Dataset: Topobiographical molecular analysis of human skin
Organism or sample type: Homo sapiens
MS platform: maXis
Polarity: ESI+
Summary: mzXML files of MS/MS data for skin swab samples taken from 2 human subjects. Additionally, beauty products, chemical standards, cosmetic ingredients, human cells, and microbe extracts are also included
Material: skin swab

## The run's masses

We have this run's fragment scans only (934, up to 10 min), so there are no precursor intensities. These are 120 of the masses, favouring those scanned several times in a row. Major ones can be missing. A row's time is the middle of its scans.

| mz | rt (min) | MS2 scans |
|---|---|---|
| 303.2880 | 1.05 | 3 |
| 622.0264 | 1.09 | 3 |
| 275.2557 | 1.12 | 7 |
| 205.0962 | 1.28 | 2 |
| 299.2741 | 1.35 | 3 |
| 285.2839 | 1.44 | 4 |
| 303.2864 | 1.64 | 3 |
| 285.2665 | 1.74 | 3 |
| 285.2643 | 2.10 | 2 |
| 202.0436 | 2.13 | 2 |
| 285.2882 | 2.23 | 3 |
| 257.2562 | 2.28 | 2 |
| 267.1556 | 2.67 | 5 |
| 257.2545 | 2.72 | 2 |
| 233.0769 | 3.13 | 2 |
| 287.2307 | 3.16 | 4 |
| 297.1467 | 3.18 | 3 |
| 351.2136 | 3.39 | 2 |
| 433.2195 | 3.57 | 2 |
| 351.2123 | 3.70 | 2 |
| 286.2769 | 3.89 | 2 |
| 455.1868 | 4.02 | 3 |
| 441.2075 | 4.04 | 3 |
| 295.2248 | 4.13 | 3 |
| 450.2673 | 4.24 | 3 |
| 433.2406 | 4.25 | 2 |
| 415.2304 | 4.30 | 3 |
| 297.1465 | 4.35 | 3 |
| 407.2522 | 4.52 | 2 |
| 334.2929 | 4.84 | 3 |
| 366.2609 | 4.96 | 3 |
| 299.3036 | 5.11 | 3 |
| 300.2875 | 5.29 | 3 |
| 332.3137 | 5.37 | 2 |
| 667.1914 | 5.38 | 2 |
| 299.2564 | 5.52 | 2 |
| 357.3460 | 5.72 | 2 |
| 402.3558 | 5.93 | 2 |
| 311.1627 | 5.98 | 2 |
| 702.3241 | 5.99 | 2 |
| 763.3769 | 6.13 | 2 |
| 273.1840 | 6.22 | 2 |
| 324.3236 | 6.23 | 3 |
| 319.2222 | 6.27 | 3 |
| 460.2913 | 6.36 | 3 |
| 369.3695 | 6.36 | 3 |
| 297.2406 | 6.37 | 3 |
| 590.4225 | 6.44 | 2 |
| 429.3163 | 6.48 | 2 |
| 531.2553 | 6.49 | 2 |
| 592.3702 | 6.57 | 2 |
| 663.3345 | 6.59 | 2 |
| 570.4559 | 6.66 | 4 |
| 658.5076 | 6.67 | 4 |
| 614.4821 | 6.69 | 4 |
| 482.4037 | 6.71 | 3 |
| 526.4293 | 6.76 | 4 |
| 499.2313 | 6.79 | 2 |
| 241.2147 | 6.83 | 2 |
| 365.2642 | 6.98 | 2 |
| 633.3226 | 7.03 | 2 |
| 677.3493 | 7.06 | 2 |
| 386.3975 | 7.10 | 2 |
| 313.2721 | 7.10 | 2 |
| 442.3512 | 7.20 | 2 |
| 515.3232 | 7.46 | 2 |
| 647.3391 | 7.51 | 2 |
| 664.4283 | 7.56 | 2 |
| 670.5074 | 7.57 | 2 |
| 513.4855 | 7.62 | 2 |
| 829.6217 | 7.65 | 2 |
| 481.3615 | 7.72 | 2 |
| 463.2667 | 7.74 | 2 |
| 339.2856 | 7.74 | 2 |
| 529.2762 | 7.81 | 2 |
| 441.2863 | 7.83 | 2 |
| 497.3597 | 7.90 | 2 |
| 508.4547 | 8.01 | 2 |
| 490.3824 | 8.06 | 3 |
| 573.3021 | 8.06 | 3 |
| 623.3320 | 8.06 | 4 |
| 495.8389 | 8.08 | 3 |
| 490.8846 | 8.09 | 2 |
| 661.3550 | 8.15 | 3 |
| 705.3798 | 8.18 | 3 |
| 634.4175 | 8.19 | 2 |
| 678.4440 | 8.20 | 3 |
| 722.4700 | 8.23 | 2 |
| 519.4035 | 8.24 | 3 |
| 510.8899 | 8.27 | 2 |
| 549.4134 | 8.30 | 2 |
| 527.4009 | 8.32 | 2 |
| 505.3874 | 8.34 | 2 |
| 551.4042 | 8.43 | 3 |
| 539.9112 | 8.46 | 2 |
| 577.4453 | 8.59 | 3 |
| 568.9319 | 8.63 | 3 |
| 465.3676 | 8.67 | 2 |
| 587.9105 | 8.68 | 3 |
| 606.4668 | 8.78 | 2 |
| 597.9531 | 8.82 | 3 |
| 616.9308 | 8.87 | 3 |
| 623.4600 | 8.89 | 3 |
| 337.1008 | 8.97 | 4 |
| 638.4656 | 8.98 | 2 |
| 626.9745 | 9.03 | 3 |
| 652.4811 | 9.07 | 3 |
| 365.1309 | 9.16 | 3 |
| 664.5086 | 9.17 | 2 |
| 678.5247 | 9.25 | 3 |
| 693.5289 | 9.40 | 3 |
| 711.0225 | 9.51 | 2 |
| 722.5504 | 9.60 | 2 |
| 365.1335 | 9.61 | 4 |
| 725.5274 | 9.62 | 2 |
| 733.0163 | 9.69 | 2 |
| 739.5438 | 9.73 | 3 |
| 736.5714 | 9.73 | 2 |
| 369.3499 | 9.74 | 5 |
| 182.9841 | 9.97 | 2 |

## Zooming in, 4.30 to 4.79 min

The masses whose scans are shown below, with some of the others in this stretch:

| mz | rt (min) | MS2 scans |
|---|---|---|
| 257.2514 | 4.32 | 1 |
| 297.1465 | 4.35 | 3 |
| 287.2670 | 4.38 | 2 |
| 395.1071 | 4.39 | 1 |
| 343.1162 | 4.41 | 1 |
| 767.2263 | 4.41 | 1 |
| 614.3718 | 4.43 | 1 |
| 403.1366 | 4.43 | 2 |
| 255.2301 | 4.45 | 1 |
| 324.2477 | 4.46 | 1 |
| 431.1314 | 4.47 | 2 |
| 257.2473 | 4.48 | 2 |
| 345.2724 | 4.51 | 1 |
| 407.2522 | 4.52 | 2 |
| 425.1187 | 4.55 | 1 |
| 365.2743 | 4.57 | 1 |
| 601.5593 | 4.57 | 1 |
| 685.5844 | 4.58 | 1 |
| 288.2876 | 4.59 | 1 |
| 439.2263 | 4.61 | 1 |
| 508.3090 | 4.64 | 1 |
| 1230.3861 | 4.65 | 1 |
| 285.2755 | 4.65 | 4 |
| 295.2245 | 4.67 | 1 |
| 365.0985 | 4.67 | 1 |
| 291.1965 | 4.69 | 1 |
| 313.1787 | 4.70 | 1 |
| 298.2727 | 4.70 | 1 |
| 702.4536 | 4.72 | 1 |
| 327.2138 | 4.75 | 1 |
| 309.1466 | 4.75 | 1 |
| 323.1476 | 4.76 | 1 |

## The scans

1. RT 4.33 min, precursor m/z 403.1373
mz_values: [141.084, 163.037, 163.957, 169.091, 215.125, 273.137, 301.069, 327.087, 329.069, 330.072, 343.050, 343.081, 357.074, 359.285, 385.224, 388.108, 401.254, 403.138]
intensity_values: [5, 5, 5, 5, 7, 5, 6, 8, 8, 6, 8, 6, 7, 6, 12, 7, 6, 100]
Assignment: Best ion formula, uncertain: C21H23O8+. A better scan would help confirm this.

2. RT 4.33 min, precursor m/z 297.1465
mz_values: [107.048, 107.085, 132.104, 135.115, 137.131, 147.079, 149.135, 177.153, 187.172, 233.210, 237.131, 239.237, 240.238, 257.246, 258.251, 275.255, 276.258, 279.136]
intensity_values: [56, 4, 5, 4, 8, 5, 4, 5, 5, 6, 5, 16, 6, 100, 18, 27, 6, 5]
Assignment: Best ion formula, uncertain: C19H21O3+. A better scan would help confirm this. Much of the strong signal is not assigned to this ion.

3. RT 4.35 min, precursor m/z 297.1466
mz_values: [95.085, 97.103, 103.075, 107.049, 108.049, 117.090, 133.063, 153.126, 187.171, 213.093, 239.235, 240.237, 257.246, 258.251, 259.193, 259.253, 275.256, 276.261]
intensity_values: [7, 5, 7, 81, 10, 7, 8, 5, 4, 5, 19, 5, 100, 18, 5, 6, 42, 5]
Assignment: Best ion formula, uncertain: C19H21O3+. A better scan would help confirm this. Much of the strong signal is not assigned to this ion.

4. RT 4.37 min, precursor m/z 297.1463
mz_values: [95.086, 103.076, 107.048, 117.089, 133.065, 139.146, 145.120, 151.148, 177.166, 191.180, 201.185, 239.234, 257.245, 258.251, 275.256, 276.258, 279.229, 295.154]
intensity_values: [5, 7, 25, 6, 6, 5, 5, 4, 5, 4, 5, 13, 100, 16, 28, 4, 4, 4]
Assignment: Best ion formula, uncertain: C19H21O3+. A better scan would help confirm this. Much of the strong signal is not assigned to this ion.

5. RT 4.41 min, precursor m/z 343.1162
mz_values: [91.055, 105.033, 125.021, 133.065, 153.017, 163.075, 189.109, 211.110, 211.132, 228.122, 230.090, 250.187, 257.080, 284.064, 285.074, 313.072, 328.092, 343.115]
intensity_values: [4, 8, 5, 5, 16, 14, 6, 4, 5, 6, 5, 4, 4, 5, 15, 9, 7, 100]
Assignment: [M+H]+ of C19H18O6; a weak lead is 6-Demethoxytangeretin, COc1ccc(-c2cc(=O)c3c(OC)cc(OC)c(OC)c3o2)cc1 or something close to it.
Ranked candidates for C19H18O6 [M+H]+: 6-Demethoxytangeretin, COc1ccc(-c2cc(=O)c3c(OC)cc(OC)c(OC)c3o2)cc1 (13%) | not listed (87%)
Peak formulas, by exact mass: m/z 91.055 C7H7+ | m/z 105.033 C7H5O+ | m/z 125.021 C6H5O3+ | m/z 133.065 C9H9O+ | m/z 153.017 C7H5O4+ | m/z 163.075 C10H11O2+ | m/z 211.110 C15H15O+ | m/z 257.080 C15H13O4+ loss of C4H6O2 | m/z 285.074 C16H13O5+ loss of C3H6O | m/z 313.072 C17H13O6+ loss of C2H6 | m/z 343.115 C19H19O6+ precursor

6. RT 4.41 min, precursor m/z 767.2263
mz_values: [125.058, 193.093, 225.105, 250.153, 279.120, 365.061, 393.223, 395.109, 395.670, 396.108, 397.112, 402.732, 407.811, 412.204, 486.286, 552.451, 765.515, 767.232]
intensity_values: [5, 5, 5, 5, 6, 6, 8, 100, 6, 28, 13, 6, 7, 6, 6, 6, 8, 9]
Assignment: Best ion formula, uncertain: C40H40NaO14+. A better scan would help confirm this.

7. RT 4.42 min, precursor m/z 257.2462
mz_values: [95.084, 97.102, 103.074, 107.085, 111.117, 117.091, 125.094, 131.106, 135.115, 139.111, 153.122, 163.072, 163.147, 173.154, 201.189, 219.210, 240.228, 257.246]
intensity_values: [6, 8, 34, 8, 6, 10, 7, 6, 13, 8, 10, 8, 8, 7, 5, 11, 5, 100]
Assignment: Best ion formula, uncertain: C16H33O2+.
Ranked candidates for C16H32O2 [M+H]+: Methyl pentadecanoate, CCCCCCCCCCCCCCC(=O)OC (46%) | not listed (54%)
Peak formulas, by exact mass: m/z 95.084 C7H11+ | m/z 97.102 C7H13+ | m/z 103.074 C5H11O2+ | m/z 107.085 C8H11+ | m/z 111.117 C8H15+ | m/z 117.091 C6H13O2+ | m/z 125.094 C8H13O+ | m/z 131.106 C7H15O2+ | m/z 135.115 C10H15+ | m/z 139.111 C9H15O+ | m/z 173.154 C10H21O2+ loss of C6H12 | m/z 257.246 C16H33O2+ precursor

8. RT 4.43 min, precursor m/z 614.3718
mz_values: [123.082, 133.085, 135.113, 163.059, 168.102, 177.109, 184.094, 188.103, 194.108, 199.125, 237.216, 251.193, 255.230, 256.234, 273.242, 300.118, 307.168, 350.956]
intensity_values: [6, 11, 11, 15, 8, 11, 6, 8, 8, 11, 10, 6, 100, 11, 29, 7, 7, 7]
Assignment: Best ion formula, uncertain: C28H56NO13+. Another ion of the same compound would help confirm this.
Peak formulas, by exact mass: m/z 133.085 C6H13O3+ | m/z 163.059 C6H11O5+ | m/z 168.102 C9H14NO2+ | m/z 177.109 C8H17O4+ | m/z 184.094 C9H14NO3+ | m/z 255.230 C16H31O2+ | m/z 273.242 C16H33O3+ | m/z 307.168 C21H23O2+

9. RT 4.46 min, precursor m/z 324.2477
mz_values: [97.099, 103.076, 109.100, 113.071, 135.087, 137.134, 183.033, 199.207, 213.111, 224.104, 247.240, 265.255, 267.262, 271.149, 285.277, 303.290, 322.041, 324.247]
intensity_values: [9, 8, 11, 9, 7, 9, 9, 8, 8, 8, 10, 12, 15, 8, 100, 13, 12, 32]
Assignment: Best ion formula, uncertain: C17H35NNaO3+. Another ion of the same compound would help confirm this. Much of the strong signal is not assigned to this ion.

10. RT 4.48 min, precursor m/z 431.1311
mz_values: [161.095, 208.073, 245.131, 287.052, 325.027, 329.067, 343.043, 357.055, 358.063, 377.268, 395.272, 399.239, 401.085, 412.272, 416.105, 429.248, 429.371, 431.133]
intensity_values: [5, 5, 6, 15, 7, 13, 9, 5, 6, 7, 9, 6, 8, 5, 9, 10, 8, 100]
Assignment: Best ion formula, uncertain: C20H24NaO9+.
Peak formulas, by exact mass: m/z 161.095 C11H13O+ | m/z 329.067 C17H13O7+ | m/z 343.043 C15H12NaO8+ loss of C5H12O | m/z 357.055 C16H14NaO8+ loss of C4H10O | m/z 401.085 C18H18NaO9+ loss of C2H6 | m/z 431.133 C20H24NaO9+ precursor

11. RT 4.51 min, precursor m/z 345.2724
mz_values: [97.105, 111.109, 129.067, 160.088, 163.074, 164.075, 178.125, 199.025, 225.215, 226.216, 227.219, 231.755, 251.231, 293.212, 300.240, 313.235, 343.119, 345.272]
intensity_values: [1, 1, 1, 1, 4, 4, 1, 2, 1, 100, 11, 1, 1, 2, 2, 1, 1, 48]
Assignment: [M+H]+ of C18H36N2O4; a weak lead is CCCCCCCCCCCC(=O)NCCN(CCO)CC(=O)O or something close to it.
Peak formulas, by exact mass: m/z 226.216 C14H28NO+ | m/z 345.272 C18H37N2O4+ precursor

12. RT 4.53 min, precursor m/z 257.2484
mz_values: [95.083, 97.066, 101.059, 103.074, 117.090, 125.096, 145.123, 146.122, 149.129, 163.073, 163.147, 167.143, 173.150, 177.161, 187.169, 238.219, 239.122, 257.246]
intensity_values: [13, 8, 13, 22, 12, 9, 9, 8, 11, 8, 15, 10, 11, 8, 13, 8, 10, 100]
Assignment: Best ion formula, uncertain: C16H33O2+.

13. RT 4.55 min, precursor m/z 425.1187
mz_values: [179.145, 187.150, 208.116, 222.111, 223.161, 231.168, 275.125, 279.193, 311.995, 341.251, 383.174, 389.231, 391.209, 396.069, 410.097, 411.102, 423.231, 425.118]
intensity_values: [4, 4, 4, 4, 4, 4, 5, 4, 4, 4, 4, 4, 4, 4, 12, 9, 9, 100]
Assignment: Best ion formula, uncertain: C21H22NaO8+.

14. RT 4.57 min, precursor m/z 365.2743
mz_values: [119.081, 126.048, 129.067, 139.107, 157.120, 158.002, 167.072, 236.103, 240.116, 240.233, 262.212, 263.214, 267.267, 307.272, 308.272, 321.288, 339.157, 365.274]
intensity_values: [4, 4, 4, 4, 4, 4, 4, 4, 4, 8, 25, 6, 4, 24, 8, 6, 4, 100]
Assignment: [M+Na]+ of C19H38N2O3; probably Lauramidopropyl betaine, CCCCCCCCCCCC(=O)NCCC[N+](C)(C)CC(=O)[O-] or a near isomer. A better scan would help confirm this.
Peak formulas, by exact mass: m/z 139.107 C7H16NaO+ | m/z 157.120 C9H17O2+ | m/z 240.233 C15H30NO+ | m/z 262.212 C15H29NNaO+ | m/z 267.267 C18H35O+ loss of CH3N2NaO2 | m/z 321.288 C18H38N2NaO+ loss of CO2 | m/z 365.274 C19H38N2NaO3+ precursor

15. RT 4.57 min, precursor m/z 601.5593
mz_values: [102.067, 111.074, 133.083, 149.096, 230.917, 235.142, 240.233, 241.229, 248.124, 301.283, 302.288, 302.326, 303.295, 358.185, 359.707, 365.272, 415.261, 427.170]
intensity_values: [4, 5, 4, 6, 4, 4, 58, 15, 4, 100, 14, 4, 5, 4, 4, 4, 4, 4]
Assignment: Best ion formula, uncertain: C34H73N4O4+. Another ion of the same compound would help confirm this.
Peak formulas, by exact mass: m/z 149.096 C10H13O+ | m/z 235.142 C13H19N2O2+ | m/z 240.233 C15H30NO+ | m/z 301.283 C17H37N2O2+

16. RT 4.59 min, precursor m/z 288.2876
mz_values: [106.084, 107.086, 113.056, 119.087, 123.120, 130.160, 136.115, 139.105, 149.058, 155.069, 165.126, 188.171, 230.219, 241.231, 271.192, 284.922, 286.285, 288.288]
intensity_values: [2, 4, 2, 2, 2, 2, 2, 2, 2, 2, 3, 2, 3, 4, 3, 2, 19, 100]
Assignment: Best ion formula, uncertain: C17H38NO2+. A better scan would help confirm this.

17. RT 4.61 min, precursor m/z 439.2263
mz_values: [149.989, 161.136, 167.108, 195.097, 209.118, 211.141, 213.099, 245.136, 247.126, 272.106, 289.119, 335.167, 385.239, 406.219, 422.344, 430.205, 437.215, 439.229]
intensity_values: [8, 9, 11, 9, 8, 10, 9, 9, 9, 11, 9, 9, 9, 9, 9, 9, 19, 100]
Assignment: Best ion formula, uncertain: C21H36NaO8+. Another ion of the same compound would help confirm this.

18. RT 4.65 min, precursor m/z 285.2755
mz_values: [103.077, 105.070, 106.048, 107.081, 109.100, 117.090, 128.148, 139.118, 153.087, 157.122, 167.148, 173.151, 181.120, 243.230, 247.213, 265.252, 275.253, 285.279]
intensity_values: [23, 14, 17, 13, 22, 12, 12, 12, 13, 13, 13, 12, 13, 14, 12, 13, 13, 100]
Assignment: Best ion formula, uncertain: C18H37O2+. A better scan would help confirm this. Much of the strong signal is not assigned to this ion.

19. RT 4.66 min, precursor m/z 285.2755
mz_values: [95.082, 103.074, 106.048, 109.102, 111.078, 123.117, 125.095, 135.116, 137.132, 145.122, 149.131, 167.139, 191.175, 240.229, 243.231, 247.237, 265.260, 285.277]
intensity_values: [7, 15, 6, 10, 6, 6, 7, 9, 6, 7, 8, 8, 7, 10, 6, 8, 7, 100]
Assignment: Best ion formula, uncertain: C18H37O2+. A better scan would help confirm this.

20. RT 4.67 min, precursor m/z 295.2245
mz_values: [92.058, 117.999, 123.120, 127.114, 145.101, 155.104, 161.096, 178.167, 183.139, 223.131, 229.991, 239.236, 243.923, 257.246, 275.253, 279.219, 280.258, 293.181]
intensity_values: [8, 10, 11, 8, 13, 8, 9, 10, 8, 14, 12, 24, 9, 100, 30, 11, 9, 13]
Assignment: Best ion formula, uncertain: C18H31O3+. A better scan would help confirm this. Much of the strong signal is not assigned to this ion.

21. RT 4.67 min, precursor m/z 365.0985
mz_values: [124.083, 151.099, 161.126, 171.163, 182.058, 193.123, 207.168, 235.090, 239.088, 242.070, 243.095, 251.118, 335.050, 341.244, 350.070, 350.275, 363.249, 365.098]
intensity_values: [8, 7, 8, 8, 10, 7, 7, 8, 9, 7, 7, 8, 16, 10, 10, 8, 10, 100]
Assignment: Best ion formula, uncertain: C19H18NaO6+. A better scan would help confirm this.

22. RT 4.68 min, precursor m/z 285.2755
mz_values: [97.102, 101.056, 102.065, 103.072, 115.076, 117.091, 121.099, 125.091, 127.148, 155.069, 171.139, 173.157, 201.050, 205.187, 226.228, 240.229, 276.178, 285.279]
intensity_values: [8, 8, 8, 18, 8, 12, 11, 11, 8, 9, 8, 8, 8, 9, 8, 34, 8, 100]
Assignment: Best ion formula, uncertain: C18H37O2+. A better scan would help confirm this.

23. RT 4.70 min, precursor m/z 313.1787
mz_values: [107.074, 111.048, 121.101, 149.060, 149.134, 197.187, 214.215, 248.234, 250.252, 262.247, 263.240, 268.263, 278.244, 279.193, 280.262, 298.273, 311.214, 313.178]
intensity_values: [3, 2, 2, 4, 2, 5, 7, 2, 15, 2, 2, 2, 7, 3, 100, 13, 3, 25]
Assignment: Best ion formula, uncertain: C15H30NaO3S+. Another ion of the same compound would help confirm this. Much of the strong signal is not assigned to this ion.

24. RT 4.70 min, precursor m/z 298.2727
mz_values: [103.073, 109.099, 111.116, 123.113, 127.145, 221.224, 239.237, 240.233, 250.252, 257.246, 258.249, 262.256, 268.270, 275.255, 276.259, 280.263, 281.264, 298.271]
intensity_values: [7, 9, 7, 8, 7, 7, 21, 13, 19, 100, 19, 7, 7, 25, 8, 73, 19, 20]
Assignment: Best ion formula, uncertain: C18H36NO2+.
Peak formulas, by exact mass: m/z 103.073 C5H11O2+ | m/z 109.099 C8H13+ | m/z 111.116 C8H15+ | m/z 221.224 C16H29+ loss of C2H7NO2 | m/z 239.237 C16H31O+ loss of C2H5NO | m/z 240.233 C15H30NO+ loss of C3H6O | m/z 250.252 C17H32N+ loss of CH4O2 | m/z 257.246 C16H33O2+ loss of C2H3N | m/z 280.263 C18H34NO+ loss of H2O | m/z 298.271 C18H36NO2+ precursor

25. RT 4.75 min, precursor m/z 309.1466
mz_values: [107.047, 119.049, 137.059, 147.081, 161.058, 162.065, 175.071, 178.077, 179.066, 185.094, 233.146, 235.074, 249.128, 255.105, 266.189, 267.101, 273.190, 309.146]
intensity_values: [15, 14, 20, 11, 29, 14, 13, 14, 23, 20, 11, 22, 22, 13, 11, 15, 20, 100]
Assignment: Best ion formula, uncertain: C20H21O3+. A better scan would help confirm this.
Peak formulas, by exact mass: m/z 107.047 C7H7O+ | m/z 119.049 C8H7O+ | m/z 137.059 C8H9O2+ | m/z 147.081 C10H11O+ | m/z 161.058 C10H9O2+ | m/z 185.094 C13H13O+ | m/z 235.074 C16H11O2+ loss of C4H10O | m/z 249.128 C18H17O+ loss of C2H4O2 | m/z 267.101 C17H15O3+ loss of C3H6 | m/z 309.146 C20H21O3+ precursor

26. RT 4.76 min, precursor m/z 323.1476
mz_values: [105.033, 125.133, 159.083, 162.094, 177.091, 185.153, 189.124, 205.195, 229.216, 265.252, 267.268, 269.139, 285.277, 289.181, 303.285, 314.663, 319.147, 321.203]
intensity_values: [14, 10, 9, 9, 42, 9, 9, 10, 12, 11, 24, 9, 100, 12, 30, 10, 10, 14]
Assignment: Best ion formula, uncertain: C17H23O6+. A better scan would help confirm this. Much of the strong signal is not assigned to this ion.

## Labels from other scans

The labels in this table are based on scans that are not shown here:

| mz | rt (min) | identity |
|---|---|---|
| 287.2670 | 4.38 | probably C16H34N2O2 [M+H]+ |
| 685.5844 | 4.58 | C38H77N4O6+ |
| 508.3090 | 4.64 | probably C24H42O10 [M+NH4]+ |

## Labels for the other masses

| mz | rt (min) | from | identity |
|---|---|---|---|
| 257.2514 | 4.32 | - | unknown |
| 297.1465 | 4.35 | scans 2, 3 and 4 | tentatively C19H21O3+ (the spectrum may be mixed) |
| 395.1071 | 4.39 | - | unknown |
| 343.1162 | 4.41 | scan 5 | tentatively 6-Demethoxytangeretin or an isomer, C19H18O6 [M+H]+ |
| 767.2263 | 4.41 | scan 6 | tentatively C40H40NaO14+ |
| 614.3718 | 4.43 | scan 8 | tentatively C28H56NO13+ |
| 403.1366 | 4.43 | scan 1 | tentatively C21H23O8+ |
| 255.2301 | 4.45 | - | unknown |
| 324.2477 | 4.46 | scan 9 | tentatively C17H35NNaO3+ (the spectrum may be mixed) |
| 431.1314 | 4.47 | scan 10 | tentatively C20H24NaO9+ |
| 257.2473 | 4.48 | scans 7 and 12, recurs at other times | tentatively C16H33O2+ (perhaps background, or a peak's tail) |
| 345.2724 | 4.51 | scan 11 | tentatively CCCCCCCCCCCC(=O)NCCN(CCO)CC(=O)O or an isomer, C18H36N2O4 [M+H]+, usually a lab contaminant |
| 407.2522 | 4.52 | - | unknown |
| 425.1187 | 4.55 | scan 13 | tentatively C21H22NaO8+ |
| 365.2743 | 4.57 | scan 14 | likely Lauramidopropyl betaine or an isomer, C19H38N2O3 [M+Na]+, usually a lab contaminant |
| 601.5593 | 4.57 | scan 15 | tentatively C34H73N4O4+ |
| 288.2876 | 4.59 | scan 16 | tentatively C17H38NO2+ |
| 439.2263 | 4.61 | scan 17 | tentatively C21H36NaO8+ |
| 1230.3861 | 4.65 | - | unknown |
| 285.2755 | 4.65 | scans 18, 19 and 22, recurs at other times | tentatively C18H37O2+ (the spectrum may be mixed) (perhaps background, or a peak's tail) |
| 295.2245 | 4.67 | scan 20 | tentatively C18H31O3+ (the spectrum may be mixed) |
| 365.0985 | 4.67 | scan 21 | tentatively C19H18NaO6+ |
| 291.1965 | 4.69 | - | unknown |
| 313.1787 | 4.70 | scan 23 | tentatively C15H30NaO3S+ (the spectrum may be mixed) |
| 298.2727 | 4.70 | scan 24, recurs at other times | tentatively C18H36NO2+ (perhaps background, or a peak's tail) |
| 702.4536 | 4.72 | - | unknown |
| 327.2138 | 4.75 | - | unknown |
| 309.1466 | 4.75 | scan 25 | tentatively C20H21O3+ |
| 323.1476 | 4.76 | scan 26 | tentatively C17H23O6+ (the spectrum may be mixed) |